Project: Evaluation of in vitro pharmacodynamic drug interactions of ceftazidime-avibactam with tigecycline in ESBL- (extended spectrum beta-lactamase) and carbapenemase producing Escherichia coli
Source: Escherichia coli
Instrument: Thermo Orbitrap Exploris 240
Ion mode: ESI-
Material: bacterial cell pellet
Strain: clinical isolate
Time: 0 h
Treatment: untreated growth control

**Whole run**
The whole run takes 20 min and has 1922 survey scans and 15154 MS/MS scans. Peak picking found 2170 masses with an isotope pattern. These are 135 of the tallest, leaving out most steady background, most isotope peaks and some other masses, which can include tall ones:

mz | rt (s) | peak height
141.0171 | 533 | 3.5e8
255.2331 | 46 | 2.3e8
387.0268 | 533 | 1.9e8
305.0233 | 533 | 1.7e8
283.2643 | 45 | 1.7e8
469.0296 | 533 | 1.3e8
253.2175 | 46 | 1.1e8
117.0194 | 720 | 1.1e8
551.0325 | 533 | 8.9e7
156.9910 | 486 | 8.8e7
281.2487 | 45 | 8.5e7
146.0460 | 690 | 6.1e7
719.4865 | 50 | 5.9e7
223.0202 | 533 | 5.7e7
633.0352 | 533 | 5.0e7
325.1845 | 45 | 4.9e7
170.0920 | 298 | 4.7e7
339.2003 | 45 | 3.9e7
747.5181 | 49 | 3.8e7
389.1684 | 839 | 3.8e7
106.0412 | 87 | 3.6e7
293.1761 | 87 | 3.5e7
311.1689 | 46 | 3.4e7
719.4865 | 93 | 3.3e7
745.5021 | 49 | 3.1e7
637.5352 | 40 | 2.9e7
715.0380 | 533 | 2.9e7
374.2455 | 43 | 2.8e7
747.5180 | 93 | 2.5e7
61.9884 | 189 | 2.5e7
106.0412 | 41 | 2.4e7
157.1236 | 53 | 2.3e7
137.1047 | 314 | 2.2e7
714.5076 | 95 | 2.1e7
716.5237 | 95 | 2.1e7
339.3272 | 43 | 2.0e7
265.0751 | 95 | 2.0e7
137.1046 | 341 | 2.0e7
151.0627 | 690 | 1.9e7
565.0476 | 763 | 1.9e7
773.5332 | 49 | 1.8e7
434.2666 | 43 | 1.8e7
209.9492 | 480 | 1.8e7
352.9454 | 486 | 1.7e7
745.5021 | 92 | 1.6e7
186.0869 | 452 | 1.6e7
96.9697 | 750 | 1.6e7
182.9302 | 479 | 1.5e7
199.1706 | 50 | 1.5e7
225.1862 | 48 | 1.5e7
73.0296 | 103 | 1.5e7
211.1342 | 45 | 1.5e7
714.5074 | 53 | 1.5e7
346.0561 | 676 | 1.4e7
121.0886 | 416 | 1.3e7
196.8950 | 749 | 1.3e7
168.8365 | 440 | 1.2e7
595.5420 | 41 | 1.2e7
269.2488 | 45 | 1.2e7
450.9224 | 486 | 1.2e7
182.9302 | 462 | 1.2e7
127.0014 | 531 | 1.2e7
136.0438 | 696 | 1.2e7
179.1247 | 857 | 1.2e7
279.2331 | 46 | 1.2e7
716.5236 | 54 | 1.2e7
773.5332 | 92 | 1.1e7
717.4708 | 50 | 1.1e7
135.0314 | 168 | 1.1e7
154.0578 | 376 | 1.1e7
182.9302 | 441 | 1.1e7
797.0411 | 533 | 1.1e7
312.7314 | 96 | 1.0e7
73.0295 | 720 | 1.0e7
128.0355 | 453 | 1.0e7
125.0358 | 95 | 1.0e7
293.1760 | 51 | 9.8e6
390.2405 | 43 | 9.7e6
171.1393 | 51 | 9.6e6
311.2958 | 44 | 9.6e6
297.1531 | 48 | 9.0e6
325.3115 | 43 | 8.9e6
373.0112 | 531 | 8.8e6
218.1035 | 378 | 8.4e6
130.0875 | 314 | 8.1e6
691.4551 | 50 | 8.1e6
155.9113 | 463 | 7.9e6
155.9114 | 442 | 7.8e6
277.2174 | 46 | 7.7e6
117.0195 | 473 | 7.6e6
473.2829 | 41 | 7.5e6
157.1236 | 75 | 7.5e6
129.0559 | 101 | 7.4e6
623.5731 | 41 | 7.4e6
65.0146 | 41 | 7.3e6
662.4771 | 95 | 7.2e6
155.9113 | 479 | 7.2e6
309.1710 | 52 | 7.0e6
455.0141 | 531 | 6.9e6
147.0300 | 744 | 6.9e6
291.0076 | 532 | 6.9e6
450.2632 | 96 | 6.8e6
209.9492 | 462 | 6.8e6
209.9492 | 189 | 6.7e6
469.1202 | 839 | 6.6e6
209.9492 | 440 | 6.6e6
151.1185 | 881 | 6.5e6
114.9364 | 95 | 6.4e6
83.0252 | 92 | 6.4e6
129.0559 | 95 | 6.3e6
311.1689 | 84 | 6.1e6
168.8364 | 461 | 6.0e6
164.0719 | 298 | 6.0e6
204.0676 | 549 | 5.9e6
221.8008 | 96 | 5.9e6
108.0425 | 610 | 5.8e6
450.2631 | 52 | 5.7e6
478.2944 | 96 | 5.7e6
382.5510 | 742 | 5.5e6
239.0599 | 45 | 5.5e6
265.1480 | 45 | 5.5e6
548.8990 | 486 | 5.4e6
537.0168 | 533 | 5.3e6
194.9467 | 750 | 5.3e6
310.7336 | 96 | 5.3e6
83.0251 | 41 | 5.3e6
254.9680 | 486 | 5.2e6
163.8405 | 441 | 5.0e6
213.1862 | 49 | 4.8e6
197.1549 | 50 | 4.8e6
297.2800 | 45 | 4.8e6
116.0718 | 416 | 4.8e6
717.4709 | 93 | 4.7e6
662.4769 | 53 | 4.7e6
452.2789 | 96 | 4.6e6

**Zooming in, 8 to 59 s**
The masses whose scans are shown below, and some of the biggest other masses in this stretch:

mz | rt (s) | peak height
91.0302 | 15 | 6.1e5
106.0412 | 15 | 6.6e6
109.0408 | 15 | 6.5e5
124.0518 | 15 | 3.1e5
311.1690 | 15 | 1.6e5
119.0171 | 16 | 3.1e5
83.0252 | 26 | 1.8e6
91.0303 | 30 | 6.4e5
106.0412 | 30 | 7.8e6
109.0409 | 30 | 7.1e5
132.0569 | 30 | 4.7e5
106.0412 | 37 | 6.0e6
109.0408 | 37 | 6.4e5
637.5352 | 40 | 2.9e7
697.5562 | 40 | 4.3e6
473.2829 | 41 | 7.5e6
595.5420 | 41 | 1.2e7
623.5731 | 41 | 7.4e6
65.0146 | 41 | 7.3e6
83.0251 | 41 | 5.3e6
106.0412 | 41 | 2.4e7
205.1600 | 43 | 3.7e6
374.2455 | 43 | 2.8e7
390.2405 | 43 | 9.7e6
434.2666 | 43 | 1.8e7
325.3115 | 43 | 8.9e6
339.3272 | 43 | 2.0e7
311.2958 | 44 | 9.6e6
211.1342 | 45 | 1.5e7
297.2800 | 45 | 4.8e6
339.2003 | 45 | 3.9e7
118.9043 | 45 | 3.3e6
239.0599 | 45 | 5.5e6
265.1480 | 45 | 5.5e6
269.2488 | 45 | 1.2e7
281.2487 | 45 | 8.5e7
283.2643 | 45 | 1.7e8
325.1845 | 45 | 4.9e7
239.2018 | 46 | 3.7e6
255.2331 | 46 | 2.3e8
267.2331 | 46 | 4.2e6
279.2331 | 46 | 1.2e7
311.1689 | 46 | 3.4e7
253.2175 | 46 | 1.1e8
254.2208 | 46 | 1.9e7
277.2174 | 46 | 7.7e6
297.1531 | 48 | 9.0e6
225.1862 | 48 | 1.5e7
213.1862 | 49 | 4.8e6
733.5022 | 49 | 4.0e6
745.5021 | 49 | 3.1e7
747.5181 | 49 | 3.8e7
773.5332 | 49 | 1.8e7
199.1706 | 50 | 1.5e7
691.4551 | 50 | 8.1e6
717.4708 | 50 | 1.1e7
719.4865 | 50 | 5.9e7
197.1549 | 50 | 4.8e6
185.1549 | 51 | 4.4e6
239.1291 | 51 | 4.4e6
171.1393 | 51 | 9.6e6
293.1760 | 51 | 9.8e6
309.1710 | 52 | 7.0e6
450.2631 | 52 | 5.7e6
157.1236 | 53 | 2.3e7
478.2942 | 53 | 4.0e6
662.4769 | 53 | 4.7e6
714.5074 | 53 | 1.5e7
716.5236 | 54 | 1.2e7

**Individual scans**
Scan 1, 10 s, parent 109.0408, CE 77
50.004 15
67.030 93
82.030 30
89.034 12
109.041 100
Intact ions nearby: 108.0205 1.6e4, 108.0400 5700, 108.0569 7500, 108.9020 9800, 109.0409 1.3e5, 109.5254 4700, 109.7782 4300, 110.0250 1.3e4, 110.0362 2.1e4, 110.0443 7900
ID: C5H5N2O-; most likely C5H6N2O as [M-H]-. No structure assigned. (p = 0.98).
Chance of each structure for C5H6N2O [M-H]-:
0.36 N-[(Z)-2-cyanoethenyl]acetamide, CC(=O)NC=CC#N
0.12 N-(1-cyanoethenyl)acetamide, C=C(C#N)NC(C)=O
0.04 1-Acetylimidazole, CC(=O)n1ccnc1
0.48 other
Annotated peaks:
109.041 C5H5N2O- precursor
82.030 C4H4NO- loss of HCN
67.030 C3H3N2- loss of C2H2O
50.004 C3N- loss of C2H5NO

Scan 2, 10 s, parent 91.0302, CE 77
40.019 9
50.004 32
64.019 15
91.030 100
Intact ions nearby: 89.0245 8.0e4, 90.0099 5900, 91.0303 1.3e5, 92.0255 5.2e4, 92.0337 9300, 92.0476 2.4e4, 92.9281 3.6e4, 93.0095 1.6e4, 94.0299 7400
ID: The ion is C5H3N2-. (p = 1.00).
Annotated peaks:
91.030 C5H3N2- precursor
64.019 C4H2N- loss of HCN
50.004 C3N- loss of C2H3N

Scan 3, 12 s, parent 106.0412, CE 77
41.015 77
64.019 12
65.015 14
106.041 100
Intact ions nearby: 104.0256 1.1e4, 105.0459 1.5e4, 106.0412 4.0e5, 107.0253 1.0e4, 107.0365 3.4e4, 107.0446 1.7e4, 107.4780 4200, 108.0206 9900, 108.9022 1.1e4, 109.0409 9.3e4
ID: C5H4N3-; most likely C5H5N3 as [M-H]-. No structure assigned. (p = 0.90).
Chance of each structure for C5H5N3 [M-H]-:
0.11 5-ethynyl-1H-imidazol-2-amine, C#Cc1cnc(N)[nH]1
0.04 CC(CC#N)=NC#N (in silico)
0.85 other
Annotated peaks:
106.041 C5H4N3- precursor
65.015 C3HN2- loss of C2H3N
64.019 C4H2N- loss of CH2N2

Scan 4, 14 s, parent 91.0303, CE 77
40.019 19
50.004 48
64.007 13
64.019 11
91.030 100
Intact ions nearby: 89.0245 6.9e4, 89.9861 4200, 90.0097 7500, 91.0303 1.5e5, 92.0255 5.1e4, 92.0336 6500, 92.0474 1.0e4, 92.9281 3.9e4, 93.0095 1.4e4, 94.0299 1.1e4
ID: The ion is C5H3N2-. (p = 1.00).
Annotated peaks:
91.030 C5H3N2- precursor
64.019 C4H2N- loss of HCN
64.007 C3N2-•
50.004 C3N- loss of C2H3N

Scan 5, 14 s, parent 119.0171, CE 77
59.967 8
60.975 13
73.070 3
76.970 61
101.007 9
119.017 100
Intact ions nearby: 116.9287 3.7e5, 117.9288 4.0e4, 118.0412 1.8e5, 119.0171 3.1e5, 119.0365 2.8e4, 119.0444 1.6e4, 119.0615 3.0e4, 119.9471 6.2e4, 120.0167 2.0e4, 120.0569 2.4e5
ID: Tentative composition C4H7O2S-. (p = 0.51). Class: Sulfonyls.
Annotated peaks:
119.017 C4H7O2S- precursor
101.007 C4H5OS- loss of H2O
76.970 CHO2S- loss of C3H6
60.975 CHOS- loss of C3H6O

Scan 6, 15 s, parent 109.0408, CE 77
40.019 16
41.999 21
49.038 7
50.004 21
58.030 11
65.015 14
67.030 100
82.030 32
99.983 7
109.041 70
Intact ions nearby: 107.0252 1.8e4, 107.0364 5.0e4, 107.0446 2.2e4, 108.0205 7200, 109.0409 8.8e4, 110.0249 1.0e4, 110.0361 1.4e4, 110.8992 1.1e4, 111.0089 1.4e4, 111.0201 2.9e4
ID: C5H5N2O-; most likely C5H6N2O as [M-H]-. No structure assigned. (p = 0.99).
Chance of each structure for C5H6N2O [M-H]-:
0.31 N-[(Z)-2-cyanoethenyl]acetamide, CC(=O)NC=CC#N
0.08 N-(1-cyanoethenyl)acetamide, C=C(C#N)NC(C)=O
0.61 other
Annotated peaks:
109.041 C5H5N2O- precursor
82.030 C4H4NO- loss of HCN
67.030 C3H3N2- loss of C2H2O
65.015 C3HN2- loss of C2H4O
50.004 C3N- loss of C2H5NO
41.999 CNO- loss of C4H5N
40.019 C2H2N- loss of C3H3NO

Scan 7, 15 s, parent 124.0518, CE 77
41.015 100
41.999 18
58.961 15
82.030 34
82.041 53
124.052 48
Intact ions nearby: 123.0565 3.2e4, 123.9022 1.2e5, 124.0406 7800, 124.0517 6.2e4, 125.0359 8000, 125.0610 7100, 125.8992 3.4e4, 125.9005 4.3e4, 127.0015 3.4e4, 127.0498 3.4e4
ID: The ion is C5H6N3O-. (p = 1.00).
Annotated peaks:
124.052 C5H6N3O- precursor
82.041 C3H4N3- loss of C2H2O
82.030 C4H4NO- loss of CH2N2
41.999 CNO- loss of C4H6N2

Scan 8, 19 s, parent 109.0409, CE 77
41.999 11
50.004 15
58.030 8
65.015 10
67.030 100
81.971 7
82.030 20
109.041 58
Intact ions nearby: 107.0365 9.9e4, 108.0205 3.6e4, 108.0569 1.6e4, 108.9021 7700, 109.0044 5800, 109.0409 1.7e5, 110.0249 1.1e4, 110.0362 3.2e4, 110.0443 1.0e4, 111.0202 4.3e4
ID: C5H5N2O-; most likely C5H6N2O as [M-H]-. No structure assigned. (p = 0.98).
Chance of each structure for C5H6N2O [M-H]-:
0.36 N-[(Z)-2-cyanoethenyl]acetamide, CC(=O)NC=CC#N
0.12 N-(1-cyanoethenyl)acetamide, C=C(C#N)NC(C)=O
0.04 1-Acetylimidazole, CC(=O)n1ccnc1
0.48 other
Annotated peaks:
109.041 C5H5N2O- precursor
82.030 C4H4NO- loss of HCN
67.030 C3H3N2- loss of C2H2O
65.015 C3HN2- loss of C2H4O
50.004 C3N- loss of C2H5NO
41.999 CNO- loss of C4H5N

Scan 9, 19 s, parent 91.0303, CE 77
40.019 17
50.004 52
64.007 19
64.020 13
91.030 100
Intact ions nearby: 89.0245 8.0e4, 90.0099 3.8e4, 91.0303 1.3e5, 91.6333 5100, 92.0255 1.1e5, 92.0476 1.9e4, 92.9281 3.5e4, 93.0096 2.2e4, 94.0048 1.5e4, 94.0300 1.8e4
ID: The ion is C5H3N2-. (p = 1.00).
Annotated peaks:
91.030 C5H3N2- precursor
64.020 C4H2N- loss of HCN
64.007 C3N2-•
50.004 C3N- loss of C2H3N

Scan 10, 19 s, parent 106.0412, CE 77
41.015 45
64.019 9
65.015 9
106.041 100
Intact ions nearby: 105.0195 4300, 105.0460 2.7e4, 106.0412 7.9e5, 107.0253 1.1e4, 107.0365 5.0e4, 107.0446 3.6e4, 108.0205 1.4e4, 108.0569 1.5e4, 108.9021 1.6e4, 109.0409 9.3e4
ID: C5H4N3-; most likely C5H5N3 as [M-H]-. No structure assigned. (p = 0.90).
Chance of each structure for C5H5N3 [M-H]-:
0.11 5-ethynyl-1H-imidazol-2-amine, C#Cc1cnc(N)[nH]1
0.04 CC(CC#N)=NC#N (in silico)
0.85 other
Annotated peaks:
106.041 C5H4N3- precursor
65.015 C3HN2- loss of C2H3N
64.019 C4H2N- loss of CH2N2

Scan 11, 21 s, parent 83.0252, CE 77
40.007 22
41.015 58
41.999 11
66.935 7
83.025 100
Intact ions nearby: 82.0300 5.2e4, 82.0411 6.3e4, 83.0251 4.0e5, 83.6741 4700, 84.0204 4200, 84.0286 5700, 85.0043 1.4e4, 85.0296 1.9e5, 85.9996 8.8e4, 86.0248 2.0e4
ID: C3H3N2O-; most likely C3H4N2O as [M-H]-. No structure assigned. (p = 0.98).
Chance of each structure for C3H4N2O [M-H]-:
0.20 N-cyanoacetamide, CC(=O)NC#N
0.80 other
Annotated peaks:
83.025 C3H3N2O- precursor
41.999 CNO- loss of C2H3N

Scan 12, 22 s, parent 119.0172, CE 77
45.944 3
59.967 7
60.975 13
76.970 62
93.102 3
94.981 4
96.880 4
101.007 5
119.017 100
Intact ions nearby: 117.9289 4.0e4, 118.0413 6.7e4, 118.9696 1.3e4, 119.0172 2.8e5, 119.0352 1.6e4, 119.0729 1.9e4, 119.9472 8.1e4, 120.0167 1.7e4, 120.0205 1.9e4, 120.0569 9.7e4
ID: Tentative composition C4H7O2S-. (p = 0.51). Class: Sulfonyls.
Annotated peaks:
119.017 C4H7O2S- precursor
101.007 C4H5OS- loss of H2O
76.970 CHO2S- loss of C3H6
60.975 CHOS- loss of C3H6O

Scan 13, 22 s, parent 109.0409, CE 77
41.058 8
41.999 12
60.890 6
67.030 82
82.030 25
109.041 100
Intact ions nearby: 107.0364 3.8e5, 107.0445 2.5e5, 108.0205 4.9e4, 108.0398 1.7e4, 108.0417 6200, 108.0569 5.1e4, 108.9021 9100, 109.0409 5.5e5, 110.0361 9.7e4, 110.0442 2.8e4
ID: C5H5N2O-; most likely C5H6N2O as [M-H]-. No structure assigned. (p = 0.99).
Chance of each structure for C5H6N2O [M-H]-:
0.08 N-(1-cyanoethenyl)acetamide, C=C(C#N)NC(C)=O
0.08 1-(1H-pyrazol-4-yl)ethanone, CC(=O)c1cn[nH]c1
0.84 other
Annotated peaks:
109.041 C5H5N2O- precursor
82.030 C4H4NO- loss of HCN
67.030 C3H3N2- loss of C2H2O
41.999 CNO- loss of C4H5N

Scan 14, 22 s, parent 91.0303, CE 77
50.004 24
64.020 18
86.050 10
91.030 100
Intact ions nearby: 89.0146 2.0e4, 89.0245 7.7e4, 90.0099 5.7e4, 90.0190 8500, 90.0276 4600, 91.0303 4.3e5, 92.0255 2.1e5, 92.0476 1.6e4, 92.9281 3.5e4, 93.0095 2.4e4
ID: C5H3N2-; most likely C5H4N2 as [M-H]-. No structure assigned. (p = 0.96).
Chance of each structure for C5H4N2 [M-H]-:
0.24 Pyrrole-2-carbonitrile, N#Cc1ccc[nH]1
0.07 1H-pyrrole-3-carbonitrile, N#Cc1cc[nH]c1
0.03 4-isocyanobuta-1,3-dien-1-imine, [C-]#[N+]C=CC=C=N
0.66 other
Annotated peaks:
91.030 C5H3N2- precursor
64.020 C4H2N- loss of HCN
50.004 C3N- loss of C2H3N

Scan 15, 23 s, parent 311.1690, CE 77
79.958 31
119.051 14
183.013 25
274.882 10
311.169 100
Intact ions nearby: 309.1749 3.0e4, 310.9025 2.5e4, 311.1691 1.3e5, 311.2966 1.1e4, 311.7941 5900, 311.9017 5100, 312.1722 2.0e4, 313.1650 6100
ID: C17H27O3S-; most likely C17H28O3S as [M-H]-. No structure assigned. (p = 0.99). Class: Benzene and substituted derivatives.
Chance of each structure for C17H28O3S [M-H]-:
0.14 4-undecan-3-ylbenzenesulfonic acid, CCCCCCCCC(CC)c1ccc(S(=O)(=O)O)cc1
0.08 4-undecan-2-ylbenzenesulfonic acid, CCCCCCCCCC(C)c1ccc(S(=O)(=O)O)cc1
0.78 other
Annotated peaks:
311.169 C17H27O3S- precursor
183.013 C8H7O3S-
119.051 C8H7O-

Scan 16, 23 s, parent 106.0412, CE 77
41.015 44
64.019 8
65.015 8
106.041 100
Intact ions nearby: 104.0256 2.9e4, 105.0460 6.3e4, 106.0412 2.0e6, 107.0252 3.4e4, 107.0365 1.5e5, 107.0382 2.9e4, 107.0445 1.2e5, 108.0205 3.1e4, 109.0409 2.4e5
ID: C5H4N3-; most likely C5H5N3 as [M-H]-. No structure assigned. (p = 0.90).
Chance of each structure for C5H5N3 [M-H]-:
0.11 5-ethynyl-1H-imidazol-2-amine, C#Cc1cnc(N)[nH]1
0.04 CC(CC#N)=NC#N (in silico)
0.85 other
Annotated peaks:
106.041 C5H4N3- precursor
65.015 C3HN2- loss of C2H3N
64.019 C4H2N- loss of CH2N2

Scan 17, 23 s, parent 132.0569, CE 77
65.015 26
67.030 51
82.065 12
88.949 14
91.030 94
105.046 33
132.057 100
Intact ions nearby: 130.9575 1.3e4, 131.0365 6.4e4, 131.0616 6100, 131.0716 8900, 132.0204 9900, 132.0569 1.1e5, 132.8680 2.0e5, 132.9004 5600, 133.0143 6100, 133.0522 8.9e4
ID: C7H6N3-; most likely C7H7N3 as [M-H]-. No structure assigned. (p = 0.97).
Chance of each structure for C7H7N3 [M-H]-:
0.09 imidazo[1,2-a]pyridin-5-amine, Nc1cccc2nccn12
0.08 1-(1H-pyrrol-2-yl)imidazole, c1c[nH]c(-n2ccnc2)c1
0.03 1-(1H-pyrrol-3-yl)imidazole, c1cn(-c2cc[nH]c2)cn1
0.80 other
Annotated peaks:
132.057 C7H6N3- precursor
105.046 C6H5N2- loss of HCN
91.030 C5H3N2- loss of C2H3N
67.030 C3H3N2- loss of C4H3N
65.015 C3HN2- loss of C4H5N

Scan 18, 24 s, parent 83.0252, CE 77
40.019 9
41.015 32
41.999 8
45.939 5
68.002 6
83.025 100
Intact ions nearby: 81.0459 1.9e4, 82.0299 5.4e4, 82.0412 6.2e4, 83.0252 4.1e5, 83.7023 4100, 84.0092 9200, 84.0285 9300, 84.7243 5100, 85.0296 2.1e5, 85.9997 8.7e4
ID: The ion is C3H3N2O-. (p = 1.00).
Annotated peaks:
83.025 C3H3N2O- precursor
68.002 C2N2O-•
41.999 CNO- loss of C2H3N
40.019 C2H2N- loss of HNCO

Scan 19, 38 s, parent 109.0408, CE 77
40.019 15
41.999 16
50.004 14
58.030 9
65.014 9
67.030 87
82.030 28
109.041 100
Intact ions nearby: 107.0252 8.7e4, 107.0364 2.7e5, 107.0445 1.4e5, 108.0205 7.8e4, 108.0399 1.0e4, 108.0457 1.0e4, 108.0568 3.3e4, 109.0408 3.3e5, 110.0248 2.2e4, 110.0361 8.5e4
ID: C5H5N2O-; most likely C5H6N2O as [M-H]-. No structure assigned. (p = 0.99).
Chance of each structure for C5H6N2O [M-H]-:
0.31 N-[(Z)-2-cyanoethenyl]acetamide, CC(=O)NC=CC#N
0.08 N-(1-cyanoethenyl)acetamide, C=C(C#N)NC(C)=O
0.61 other
Annotated peaks:
109.041 C5H5N2O- precursor
82.030 C4H4NO- loss of HCN
67.030 C3H3N2- loss of C2H2O
65.014 C3HN2- loss of C2H4O
50.004 C3N- loss of C2H5NO
41.999 CNO- loss of C4H5N
40.019 C2H2N- loss of C3H3NO

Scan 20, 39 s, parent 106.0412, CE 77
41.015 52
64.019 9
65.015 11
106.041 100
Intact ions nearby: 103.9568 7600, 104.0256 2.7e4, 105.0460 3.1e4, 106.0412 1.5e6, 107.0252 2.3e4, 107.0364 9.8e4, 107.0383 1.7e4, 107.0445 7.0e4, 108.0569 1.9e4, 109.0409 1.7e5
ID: C5H4N3-; most likely C5H5N3 as [M-H]-. No structure assigned. (p = 0.90).
Chance of each structure for C5H5N3 [M-H]-:
0.11 5-ethynyl-1H-imidazol-2-amine, C#Cc1cnc(N)[nH]1
0.04 CC(CC#N)=NC#N (in silico)
0.85 other
Annotated peaks:
106.041 C5H4N3- precursor
65.015 C3HN2- loss of C2H3N
64.019 C4H2N- loss of CH2N2

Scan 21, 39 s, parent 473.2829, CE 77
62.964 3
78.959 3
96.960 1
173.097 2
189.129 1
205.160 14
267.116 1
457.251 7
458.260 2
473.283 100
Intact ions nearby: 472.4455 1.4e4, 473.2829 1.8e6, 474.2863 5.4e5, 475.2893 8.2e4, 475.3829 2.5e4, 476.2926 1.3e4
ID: C28H42O4P-; most likely C28H43O4P as [M-H]-. No structure assigned. (p = 0.96). Class: Organic phosphoric acids and derivatives.
Chance of each structure for C28H43O4P [M-H]-:
0.46 bis(2,4-ditert-butylphenyl) hydrogen phosphate, CC(C)(C)c1ccc(OP(=O)(O)Oc2ccc(C(C)(C)C)cc2C(C)(C)C)c(C(C)(C)C)c1
0.09 bis(3,5-ditert-butyl-4-hydroxyphenyl)phosphinic acid, CC(C)(C)c1cc(P(=O)(O)c2cc(C(C)(C)C)c(O)c(C(C)(C)C)c2)cc(C(C)(C)C)c1O
0.06 CC(C)(C)CC(C)(C)c1ccc(OP(=O)(O)Oc2ccc(C(C)(C)CC(C)(C)C)cc2)cc1
0.03 bis(3,5-ditert-butylphenyl) hydrogen phosphate, CC(C)(C)c1cc(OP(=O)(O)Oc2cc(C(C)(C)C)cc(C(C)(C)C)c2)cc(C(C)(C)C)c1
0.36 other
Annotated peaks:
473.283 C28H42O4P- precursor
458.260 C27H39O4P-•
457.251 C27H38O4P- loss of CH4
267.116 C14H20O3P-
205.160 C14H21O-
189.129 C13H17O-
173.097 C12H13O-
78.959 O3P-

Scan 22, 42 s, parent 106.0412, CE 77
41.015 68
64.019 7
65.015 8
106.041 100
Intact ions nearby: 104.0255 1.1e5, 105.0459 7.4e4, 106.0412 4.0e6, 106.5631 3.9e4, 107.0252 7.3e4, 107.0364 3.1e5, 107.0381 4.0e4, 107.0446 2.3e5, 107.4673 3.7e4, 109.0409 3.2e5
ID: The ion is C5H4N3-. (p = 1.00).
Annotated peaks:
106.041 C5H4N3- precursor
65.015 C3HN2- loss of C2H3N
64.019 C4H2N- loss of CH2N2

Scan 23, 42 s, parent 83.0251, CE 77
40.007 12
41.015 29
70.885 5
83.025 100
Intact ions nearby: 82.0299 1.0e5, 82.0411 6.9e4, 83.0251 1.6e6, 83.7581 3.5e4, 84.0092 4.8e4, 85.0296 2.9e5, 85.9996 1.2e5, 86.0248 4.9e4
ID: C3H3N2O-; most likely C3H4N2O as [M-H]-. No structure assigned. (p = 0.97)

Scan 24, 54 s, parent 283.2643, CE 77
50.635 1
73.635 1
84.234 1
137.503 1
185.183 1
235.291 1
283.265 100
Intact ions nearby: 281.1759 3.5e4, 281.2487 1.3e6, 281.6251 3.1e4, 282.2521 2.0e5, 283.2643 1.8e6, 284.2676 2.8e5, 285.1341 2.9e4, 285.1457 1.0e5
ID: The ion is C18H35O2-. This scan alone may not settle the call.

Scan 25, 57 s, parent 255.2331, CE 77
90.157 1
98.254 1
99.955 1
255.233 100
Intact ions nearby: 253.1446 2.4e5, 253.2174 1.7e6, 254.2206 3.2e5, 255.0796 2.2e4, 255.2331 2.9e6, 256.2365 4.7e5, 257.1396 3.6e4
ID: Tentative composition C16H31O2-. This scan alone may not settle the call.

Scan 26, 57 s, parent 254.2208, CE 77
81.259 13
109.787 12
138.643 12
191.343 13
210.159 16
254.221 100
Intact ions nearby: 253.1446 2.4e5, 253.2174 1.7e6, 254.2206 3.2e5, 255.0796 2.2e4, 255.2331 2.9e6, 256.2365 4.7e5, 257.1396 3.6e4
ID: The ion is C16H29O2-. What was isolated is the M+1 isotope of that ion.

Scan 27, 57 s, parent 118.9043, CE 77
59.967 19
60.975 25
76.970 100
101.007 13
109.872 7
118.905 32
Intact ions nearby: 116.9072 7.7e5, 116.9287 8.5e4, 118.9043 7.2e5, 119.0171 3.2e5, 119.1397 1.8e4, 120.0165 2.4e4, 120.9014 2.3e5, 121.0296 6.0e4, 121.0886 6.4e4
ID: Reads as inorganic or metal-containing ion. (p = 0.80)

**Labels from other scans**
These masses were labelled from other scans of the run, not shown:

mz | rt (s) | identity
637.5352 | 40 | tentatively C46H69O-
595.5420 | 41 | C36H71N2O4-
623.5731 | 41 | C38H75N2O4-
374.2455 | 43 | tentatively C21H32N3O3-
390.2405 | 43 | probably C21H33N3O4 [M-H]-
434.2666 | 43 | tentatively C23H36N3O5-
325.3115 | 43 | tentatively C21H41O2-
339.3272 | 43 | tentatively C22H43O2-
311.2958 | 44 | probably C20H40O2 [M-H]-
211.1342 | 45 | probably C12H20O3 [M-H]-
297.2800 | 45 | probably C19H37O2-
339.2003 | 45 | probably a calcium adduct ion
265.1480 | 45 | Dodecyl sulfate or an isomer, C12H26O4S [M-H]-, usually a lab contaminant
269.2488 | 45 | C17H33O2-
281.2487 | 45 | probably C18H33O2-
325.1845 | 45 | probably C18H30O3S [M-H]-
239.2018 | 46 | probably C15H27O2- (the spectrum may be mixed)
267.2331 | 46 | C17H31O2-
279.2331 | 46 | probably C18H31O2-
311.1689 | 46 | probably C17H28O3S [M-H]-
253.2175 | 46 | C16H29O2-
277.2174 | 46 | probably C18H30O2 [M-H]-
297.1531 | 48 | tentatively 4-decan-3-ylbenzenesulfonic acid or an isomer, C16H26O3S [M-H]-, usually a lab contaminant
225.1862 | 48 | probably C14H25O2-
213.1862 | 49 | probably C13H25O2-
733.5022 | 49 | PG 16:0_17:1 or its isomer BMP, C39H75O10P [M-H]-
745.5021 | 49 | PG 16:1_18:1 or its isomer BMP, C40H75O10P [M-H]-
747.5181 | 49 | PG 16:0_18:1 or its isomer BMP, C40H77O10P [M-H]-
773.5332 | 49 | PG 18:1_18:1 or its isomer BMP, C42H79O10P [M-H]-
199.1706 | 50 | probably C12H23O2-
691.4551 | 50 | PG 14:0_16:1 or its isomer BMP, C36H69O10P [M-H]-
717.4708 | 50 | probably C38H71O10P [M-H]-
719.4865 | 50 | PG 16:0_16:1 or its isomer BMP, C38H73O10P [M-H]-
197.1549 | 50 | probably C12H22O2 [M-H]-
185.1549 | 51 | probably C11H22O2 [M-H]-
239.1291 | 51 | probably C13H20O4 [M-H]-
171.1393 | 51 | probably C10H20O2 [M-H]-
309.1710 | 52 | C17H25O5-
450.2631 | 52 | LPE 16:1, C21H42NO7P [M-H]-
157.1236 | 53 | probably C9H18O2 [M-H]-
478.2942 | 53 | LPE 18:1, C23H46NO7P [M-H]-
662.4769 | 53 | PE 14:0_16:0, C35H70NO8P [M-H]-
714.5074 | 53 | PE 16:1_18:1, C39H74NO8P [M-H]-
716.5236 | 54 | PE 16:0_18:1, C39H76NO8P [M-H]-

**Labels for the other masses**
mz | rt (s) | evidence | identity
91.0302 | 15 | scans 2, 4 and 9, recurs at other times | C5H3N2- (perhaps background, or a peak's tail)
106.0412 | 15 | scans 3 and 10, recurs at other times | probably C5H5N3 [M-H]- (perhaps background, or a peak's tail)
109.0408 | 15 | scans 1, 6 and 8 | probably C5H6N2O [M-H]-
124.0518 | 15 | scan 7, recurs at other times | C5H6N3O- (perhaps background, or a peak's tail)
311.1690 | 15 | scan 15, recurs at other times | probably C17H28O3S [M-H]- (perhaps background, or a peak's tail)
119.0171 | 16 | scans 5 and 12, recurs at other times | tentatively C4H7O2S- (perhaps background, or a peak's tail)
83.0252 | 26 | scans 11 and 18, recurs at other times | probably C3H4N2O [M-H]- (perhaps background, or a peak's tail)
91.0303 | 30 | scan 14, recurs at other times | probably C5H4N2 [M-H]- (perhaps background, or a peak's tail)
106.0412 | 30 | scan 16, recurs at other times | probably C5H5N3 [M-H]- (perhaps background, or a peak's tail)
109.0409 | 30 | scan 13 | probably C5H6N2O [M-H]-
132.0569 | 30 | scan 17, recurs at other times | probably C7H7N3 [M-H]- (perhaps background, or a peak's tail)
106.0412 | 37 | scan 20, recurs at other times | probably C5H5N3 [M-H]- (perhaps background, or a peak's tail)
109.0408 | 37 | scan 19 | probably C5H6N2O [M-H]-
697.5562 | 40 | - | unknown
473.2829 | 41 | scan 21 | probably C28H43O4P [M-H]-
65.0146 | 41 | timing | probably an in-source fragment of the molecule that gives 106.0412 (C5H4N3-)
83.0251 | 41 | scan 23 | probably C3H4N2O [M-H]-
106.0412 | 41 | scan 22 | C5H4N3-
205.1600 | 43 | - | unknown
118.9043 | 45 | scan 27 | probably an inorganic or metal-containing ion
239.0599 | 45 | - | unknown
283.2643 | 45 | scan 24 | probably C18H35O2-
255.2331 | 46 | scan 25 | tentatively C16H31O2-
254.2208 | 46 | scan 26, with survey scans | probably an isotope peak of 253.2175
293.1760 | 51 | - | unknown